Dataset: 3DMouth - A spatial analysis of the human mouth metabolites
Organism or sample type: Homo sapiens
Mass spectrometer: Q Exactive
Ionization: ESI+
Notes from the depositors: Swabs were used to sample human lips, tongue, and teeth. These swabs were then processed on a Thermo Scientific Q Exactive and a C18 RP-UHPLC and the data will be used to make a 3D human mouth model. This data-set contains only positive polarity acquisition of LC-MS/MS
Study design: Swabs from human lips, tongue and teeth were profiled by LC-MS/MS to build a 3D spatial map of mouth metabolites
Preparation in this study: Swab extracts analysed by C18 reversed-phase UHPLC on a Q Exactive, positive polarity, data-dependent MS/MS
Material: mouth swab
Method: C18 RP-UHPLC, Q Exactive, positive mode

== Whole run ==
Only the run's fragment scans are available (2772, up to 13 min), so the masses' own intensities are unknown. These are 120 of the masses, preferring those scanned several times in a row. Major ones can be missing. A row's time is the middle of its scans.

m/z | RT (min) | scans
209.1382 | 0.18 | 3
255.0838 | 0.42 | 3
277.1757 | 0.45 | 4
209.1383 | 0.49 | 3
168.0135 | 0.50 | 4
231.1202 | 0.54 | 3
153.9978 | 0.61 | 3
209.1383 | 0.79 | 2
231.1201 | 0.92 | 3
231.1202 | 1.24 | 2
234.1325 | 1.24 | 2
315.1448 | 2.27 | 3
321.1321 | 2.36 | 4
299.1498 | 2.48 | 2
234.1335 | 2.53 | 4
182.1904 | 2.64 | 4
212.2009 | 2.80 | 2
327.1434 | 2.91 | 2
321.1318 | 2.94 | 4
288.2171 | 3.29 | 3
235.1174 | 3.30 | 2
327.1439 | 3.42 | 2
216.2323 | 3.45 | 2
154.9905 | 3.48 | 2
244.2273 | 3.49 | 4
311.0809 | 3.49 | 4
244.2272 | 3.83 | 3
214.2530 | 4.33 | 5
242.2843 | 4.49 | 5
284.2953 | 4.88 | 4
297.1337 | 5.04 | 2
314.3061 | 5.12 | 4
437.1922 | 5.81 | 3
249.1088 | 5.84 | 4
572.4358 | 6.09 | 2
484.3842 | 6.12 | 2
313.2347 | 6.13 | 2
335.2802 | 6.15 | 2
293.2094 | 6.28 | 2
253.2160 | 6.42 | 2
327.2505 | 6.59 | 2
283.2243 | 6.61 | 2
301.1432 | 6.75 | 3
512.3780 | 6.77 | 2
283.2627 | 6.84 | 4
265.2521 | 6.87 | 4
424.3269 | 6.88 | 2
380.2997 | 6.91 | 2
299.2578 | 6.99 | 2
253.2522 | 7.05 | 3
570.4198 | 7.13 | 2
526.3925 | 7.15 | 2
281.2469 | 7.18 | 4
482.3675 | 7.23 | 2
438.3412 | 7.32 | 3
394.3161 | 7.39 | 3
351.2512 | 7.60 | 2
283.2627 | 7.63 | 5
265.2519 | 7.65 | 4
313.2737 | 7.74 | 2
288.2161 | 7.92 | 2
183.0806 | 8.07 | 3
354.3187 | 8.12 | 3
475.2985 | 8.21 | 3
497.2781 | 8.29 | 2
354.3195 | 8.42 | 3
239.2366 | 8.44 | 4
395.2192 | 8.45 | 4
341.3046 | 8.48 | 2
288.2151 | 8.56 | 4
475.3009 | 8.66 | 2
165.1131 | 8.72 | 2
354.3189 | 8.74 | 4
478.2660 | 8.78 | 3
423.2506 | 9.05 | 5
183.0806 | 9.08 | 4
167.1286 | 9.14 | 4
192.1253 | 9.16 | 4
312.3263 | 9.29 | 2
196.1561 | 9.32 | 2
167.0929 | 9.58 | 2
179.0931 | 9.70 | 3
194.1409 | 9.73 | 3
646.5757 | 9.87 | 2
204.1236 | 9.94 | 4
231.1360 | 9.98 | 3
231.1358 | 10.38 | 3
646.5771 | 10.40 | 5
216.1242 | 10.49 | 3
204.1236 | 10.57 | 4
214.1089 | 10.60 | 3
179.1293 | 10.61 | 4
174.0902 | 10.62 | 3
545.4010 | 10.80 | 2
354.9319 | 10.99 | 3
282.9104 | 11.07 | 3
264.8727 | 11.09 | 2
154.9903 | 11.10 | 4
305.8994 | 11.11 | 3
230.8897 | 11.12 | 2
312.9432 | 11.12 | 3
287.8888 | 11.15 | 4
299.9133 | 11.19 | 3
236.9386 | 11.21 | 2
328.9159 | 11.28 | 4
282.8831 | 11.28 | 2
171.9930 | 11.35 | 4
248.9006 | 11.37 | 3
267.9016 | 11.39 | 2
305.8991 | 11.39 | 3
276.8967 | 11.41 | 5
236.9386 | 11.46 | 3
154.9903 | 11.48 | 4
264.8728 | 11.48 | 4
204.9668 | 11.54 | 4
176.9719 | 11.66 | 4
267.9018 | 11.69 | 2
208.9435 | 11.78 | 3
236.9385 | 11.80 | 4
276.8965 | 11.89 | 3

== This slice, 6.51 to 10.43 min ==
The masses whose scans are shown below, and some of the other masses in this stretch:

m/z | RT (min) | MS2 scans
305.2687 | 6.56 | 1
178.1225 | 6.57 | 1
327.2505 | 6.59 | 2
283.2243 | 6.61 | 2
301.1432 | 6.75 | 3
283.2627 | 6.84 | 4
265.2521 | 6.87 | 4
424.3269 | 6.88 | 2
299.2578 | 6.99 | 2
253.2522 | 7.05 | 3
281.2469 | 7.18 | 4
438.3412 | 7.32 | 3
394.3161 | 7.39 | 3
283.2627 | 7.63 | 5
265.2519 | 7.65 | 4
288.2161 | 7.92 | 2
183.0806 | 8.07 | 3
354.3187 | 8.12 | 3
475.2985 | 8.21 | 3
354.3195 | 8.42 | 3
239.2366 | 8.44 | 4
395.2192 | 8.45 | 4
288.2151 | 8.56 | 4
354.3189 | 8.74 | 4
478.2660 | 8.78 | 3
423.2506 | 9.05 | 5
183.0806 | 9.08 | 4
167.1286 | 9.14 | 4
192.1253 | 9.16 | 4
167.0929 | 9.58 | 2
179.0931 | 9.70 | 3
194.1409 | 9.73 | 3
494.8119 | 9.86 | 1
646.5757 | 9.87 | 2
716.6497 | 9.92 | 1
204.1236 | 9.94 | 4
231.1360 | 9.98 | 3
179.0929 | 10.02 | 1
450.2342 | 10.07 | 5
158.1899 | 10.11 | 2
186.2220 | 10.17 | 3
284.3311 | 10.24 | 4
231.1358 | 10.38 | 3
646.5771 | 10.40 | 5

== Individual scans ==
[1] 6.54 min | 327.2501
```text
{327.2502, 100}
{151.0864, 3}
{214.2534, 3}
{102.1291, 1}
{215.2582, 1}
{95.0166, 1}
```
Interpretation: Composition C17H36NaO4+; not identified further. This ion alone may not settle the call.

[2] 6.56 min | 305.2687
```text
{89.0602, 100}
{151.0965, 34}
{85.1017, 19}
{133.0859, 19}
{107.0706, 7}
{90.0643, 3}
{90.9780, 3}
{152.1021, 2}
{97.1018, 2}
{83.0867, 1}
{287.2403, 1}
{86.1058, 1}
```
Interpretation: [M+H]+ of C17H36O4; probably 2-[2-(2-undecoxyethoxy)ethoxy]ethanol, CCCCCCCCCCCOCCOCCOCCO or a near isomer. Estimated probability 0.71. Likely class: Organooxygen compounds.

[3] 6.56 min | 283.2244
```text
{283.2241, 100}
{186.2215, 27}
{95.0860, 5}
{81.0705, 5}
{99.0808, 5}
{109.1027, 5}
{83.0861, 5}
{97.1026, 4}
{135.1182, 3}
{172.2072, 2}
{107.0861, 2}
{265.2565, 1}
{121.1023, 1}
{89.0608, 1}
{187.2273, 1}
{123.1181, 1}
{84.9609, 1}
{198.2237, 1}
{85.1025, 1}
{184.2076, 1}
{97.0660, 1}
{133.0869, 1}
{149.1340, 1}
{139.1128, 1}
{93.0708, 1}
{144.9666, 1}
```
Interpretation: Composition C15H32NaO3+; not identified further. Estimated probability 0.94. Likely class: Organooxygen compounds. This ion alone may not settle the call.

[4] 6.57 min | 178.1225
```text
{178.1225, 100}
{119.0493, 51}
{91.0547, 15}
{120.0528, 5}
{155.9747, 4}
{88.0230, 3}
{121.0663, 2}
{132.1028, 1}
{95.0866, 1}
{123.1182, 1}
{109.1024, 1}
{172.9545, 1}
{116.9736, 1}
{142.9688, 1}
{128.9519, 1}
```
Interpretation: Mass differences fit C3H9N to 119.0493. Composition C11H16NO+; not identified further. This scan alone may not settle the call. Estimated probability 0.97.

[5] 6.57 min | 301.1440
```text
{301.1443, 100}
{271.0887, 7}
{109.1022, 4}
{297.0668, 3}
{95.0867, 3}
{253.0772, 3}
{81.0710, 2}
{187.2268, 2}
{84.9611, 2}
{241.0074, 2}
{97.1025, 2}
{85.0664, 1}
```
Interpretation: Ion formula probably C16H22NaO4+. This scan alone may not settle the call.

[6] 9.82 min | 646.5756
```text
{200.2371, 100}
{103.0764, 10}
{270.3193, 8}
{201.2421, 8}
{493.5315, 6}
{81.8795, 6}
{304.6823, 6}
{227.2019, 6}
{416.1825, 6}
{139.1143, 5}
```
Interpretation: Ranked ion formulas (unconfirmed): C41H76NO4+ 0.46.

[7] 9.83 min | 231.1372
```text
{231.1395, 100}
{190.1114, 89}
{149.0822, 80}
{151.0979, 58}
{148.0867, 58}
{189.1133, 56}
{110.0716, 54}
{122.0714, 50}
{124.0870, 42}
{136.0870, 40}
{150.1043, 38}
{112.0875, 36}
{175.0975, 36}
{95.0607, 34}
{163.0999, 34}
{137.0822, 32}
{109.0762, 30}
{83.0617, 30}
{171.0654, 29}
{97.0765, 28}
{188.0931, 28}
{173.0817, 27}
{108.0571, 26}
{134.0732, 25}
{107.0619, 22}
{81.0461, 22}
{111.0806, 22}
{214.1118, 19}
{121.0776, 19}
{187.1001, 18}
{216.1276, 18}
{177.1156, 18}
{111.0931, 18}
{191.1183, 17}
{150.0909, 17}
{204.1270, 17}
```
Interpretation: Mass differences fit NH3 to 214.1118, HCN to 204.1270. Small ions: 111.0931 C6H11N2+, 83.0617 C4H7N2+, 81.0461 C4H5N2+. Ranked ion formulas (unconfirmed): C11H15N6+ 0.52.

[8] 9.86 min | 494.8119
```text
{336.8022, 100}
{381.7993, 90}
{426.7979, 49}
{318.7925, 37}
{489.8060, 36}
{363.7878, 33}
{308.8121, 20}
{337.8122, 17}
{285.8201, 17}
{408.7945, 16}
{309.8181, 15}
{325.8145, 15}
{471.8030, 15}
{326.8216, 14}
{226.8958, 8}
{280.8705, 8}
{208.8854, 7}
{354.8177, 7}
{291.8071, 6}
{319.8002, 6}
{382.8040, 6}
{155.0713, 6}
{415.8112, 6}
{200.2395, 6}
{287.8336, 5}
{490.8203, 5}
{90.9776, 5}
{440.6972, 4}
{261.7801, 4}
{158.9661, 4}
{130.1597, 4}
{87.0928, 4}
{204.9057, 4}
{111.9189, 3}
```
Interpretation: Likely inorganic or metal-containing ion. Estimated probability 0.80.

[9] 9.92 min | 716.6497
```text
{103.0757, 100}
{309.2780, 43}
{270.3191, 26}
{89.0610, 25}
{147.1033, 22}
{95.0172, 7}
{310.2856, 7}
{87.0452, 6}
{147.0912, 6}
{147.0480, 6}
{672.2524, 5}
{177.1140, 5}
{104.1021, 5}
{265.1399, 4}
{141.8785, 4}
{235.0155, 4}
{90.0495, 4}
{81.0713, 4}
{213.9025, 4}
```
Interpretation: Small ions: 89.0610 C4H9O2+, 87.0452 C4H7O2+.

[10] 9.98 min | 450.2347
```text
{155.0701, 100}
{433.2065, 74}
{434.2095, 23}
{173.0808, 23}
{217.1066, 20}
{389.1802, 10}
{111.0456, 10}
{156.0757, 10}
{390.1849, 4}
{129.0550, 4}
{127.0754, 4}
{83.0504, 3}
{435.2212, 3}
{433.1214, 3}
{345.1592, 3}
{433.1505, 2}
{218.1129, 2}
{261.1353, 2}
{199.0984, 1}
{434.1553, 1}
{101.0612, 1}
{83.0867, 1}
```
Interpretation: Mass differences fit NH3 to 433.2065. [M+NH4]+ of C20H32O10, probably 1,4,7,14,17,20-hexaoxacyclohexacosane-8,13,21,26-tetrone, O=C1CCCCC(=O)OCCOCCOC(=O)CCCCC(=O)OCCOCCO1. Estimated probability 0.74. Likely class: Carboxylic acids and derivatives.
Ranked candidates for C20H32O10 [M+NH4]+:
1,4,7,14,17,20-hexaoxacyclohexacosane-8,13,21,26-tetrone, O=C1CCCCC(=O)OCCOCCOC(=O)CCCCC(=O)OCCOCCO1: 74%
something else: 26%

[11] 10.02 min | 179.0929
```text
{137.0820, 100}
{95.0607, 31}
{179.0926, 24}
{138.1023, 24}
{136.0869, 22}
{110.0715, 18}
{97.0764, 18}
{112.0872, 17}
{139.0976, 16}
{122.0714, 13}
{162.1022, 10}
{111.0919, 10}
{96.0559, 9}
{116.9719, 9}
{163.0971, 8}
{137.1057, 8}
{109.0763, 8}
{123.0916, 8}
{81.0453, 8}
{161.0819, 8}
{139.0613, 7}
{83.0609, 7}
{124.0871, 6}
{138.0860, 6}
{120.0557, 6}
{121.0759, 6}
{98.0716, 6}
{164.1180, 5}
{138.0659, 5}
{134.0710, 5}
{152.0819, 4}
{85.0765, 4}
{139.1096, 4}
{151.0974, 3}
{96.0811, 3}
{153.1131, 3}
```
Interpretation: Mass differences fit C2H2O to 137.0820, HNCO to 136.0869. Ion C8H11N4O+, likely [M+H]+ of C8H10N4O; structure open. Estimated probability 0.83.

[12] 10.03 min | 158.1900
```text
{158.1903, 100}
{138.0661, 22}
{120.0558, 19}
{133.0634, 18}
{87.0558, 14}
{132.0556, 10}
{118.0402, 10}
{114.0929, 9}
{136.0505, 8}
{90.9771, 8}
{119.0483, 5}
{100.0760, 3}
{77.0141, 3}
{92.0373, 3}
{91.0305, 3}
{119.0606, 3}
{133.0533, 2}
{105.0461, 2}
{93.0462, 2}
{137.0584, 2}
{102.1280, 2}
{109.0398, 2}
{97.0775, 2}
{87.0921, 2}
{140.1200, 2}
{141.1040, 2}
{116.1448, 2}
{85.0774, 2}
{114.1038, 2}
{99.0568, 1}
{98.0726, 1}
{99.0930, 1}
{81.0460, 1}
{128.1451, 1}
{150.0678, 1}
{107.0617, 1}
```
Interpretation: Small ions: 116.1448 C7H18N+, 102.1280 C6H16N+.

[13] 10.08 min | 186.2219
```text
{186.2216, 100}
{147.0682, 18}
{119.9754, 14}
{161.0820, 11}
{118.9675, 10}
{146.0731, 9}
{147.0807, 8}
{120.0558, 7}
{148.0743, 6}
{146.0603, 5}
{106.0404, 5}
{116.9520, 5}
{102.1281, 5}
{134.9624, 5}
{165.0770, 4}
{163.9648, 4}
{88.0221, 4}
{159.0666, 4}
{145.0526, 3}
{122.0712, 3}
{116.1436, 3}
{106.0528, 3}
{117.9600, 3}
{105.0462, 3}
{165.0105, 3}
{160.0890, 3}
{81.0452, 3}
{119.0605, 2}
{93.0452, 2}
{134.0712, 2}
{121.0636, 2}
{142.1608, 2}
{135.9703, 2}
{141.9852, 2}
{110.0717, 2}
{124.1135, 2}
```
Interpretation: Ion formula probably C12H28N+. Possibly formed in the source.

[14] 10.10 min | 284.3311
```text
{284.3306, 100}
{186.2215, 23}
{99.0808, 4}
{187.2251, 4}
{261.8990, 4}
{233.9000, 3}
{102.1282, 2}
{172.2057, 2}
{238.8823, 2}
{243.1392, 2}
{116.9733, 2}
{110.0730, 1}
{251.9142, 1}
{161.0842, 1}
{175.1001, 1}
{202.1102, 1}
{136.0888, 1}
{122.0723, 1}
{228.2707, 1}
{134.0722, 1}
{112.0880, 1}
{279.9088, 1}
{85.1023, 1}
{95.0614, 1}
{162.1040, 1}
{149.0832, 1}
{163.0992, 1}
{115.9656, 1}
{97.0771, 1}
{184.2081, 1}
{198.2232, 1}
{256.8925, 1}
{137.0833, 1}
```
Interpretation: Ion formula probably C19H42N+. This scan alone may not settle the call. Estimated probability 0.81.

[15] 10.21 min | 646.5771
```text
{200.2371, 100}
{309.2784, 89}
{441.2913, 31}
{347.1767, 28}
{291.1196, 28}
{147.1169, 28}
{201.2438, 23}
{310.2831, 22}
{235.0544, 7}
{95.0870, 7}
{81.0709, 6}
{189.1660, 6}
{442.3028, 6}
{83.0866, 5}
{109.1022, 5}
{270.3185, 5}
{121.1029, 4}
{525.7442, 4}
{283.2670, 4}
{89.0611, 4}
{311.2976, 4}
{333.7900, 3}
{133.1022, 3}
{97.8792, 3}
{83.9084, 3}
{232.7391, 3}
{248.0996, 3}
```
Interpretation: Ion formula probably C41H76NO4+. This scan alone may not settle the call. Estimated probability 0.69.

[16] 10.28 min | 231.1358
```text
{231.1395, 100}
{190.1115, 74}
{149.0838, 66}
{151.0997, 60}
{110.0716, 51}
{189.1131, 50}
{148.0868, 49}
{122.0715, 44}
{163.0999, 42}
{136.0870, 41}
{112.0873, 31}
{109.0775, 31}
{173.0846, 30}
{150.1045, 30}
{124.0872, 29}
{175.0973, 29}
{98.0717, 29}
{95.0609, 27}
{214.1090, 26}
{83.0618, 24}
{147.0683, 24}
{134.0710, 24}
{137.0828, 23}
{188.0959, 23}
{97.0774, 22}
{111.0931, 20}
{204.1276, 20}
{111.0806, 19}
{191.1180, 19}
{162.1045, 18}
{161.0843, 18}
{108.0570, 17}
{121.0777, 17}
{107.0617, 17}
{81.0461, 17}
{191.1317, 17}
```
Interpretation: Mass differences fit NH3 to 214.1090. Small ions: 111.0931 C6H11N2+, 109.0775 C6H9N2+, 97.0774 C5H9N2+, 95.0609 C5H7N2+, 83.0618 C4H7N2+.

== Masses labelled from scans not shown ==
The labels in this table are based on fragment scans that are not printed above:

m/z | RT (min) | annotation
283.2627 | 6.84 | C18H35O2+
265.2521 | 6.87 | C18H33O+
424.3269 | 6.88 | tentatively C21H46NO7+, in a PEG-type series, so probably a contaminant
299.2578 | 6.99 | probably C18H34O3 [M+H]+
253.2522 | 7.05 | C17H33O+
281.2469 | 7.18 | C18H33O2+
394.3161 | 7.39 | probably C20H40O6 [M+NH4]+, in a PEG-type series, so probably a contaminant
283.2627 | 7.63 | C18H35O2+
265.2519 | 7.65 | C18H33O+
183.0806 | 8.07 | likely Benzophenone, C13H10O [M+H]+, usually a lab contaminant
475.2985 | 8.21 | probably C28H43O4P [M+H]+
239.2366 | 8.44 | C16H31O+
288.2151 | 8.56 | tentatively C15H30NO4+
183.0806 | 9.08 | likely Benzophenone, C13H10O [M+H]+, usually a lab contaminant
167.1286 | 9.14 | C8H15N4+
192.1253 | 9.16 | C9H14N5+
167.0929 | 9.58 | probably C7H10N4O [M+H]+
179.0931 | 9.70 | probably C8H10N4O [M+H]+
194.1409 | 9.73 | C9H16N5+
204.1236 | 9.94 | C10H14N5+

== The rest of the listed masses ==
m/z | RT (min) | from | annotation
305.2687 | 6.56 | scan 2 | likely 2-[2-(2-undecoxyethoxy)ethoxy]ethanol or an isomer, C17H36O4 [M+H]+, usually a lab contaminant
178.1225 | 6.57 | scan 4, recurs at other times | probably C11H16NO+ (perhaps background, or a peak's tail)
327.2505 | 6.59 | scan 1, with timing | probably [M+Na]+ of the molecule that gives 305.2687 (likely 2-[2-(2-undecoxyethoxy)ethoxy]ethanol or an isomer), usually a lab contaminant
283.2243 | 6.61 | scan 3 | probably C15H32NaO3+
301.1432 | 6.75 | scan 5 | tentatively C16H22NaO4+
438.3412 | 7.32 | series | likely a PEG-type polymer or detergent, one of a series 44.026 Da apart in neutral mass
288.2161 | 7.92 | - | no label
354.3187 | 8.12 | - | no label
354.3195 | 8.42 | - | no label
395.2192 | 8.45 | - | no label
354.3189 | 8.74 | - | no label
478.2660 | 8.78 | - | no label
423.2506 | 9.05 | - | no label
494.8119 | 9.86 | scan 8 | probably an inorganic or metal-containing ion
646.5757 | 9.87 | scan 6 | no label
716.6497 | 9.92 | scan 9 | no label
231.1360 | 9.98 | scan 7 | no label
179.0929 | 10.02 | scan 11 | probably C8H10N4O [M+H]+
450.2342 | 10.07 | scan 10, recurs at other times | likely 1,4,7,14,17,20-hexaoxacyclohexacosane-8,13,21,26-tetrone, C20H32O10 [M+NH4]+, usually a lab contaminant (perhaps background, or a peak's tail)
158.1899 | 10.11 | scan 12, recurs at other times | no label (perhaps background, or a peak's tail)
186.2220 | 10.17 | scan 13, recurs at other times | tentatively C12H28N+ (perhaps background, or a peak's tail)
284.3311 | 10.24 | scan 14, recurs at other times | tentatively C19H42N+ (perhaps background, or a peak's tail)
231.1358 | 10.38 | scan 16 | no label
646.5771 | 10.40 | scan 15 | tentatively C41H76NO4+

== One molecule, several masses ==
- At 6.56 min, 2 masses probably come from one molecule, likely 2-[2-(2-undecoxyethoxy)ethoxy]ethanol or an isomer (C17H36O4), usually a lab contaminant: 305.2687 [M+H]+ and 327.2505 [M+Na]+.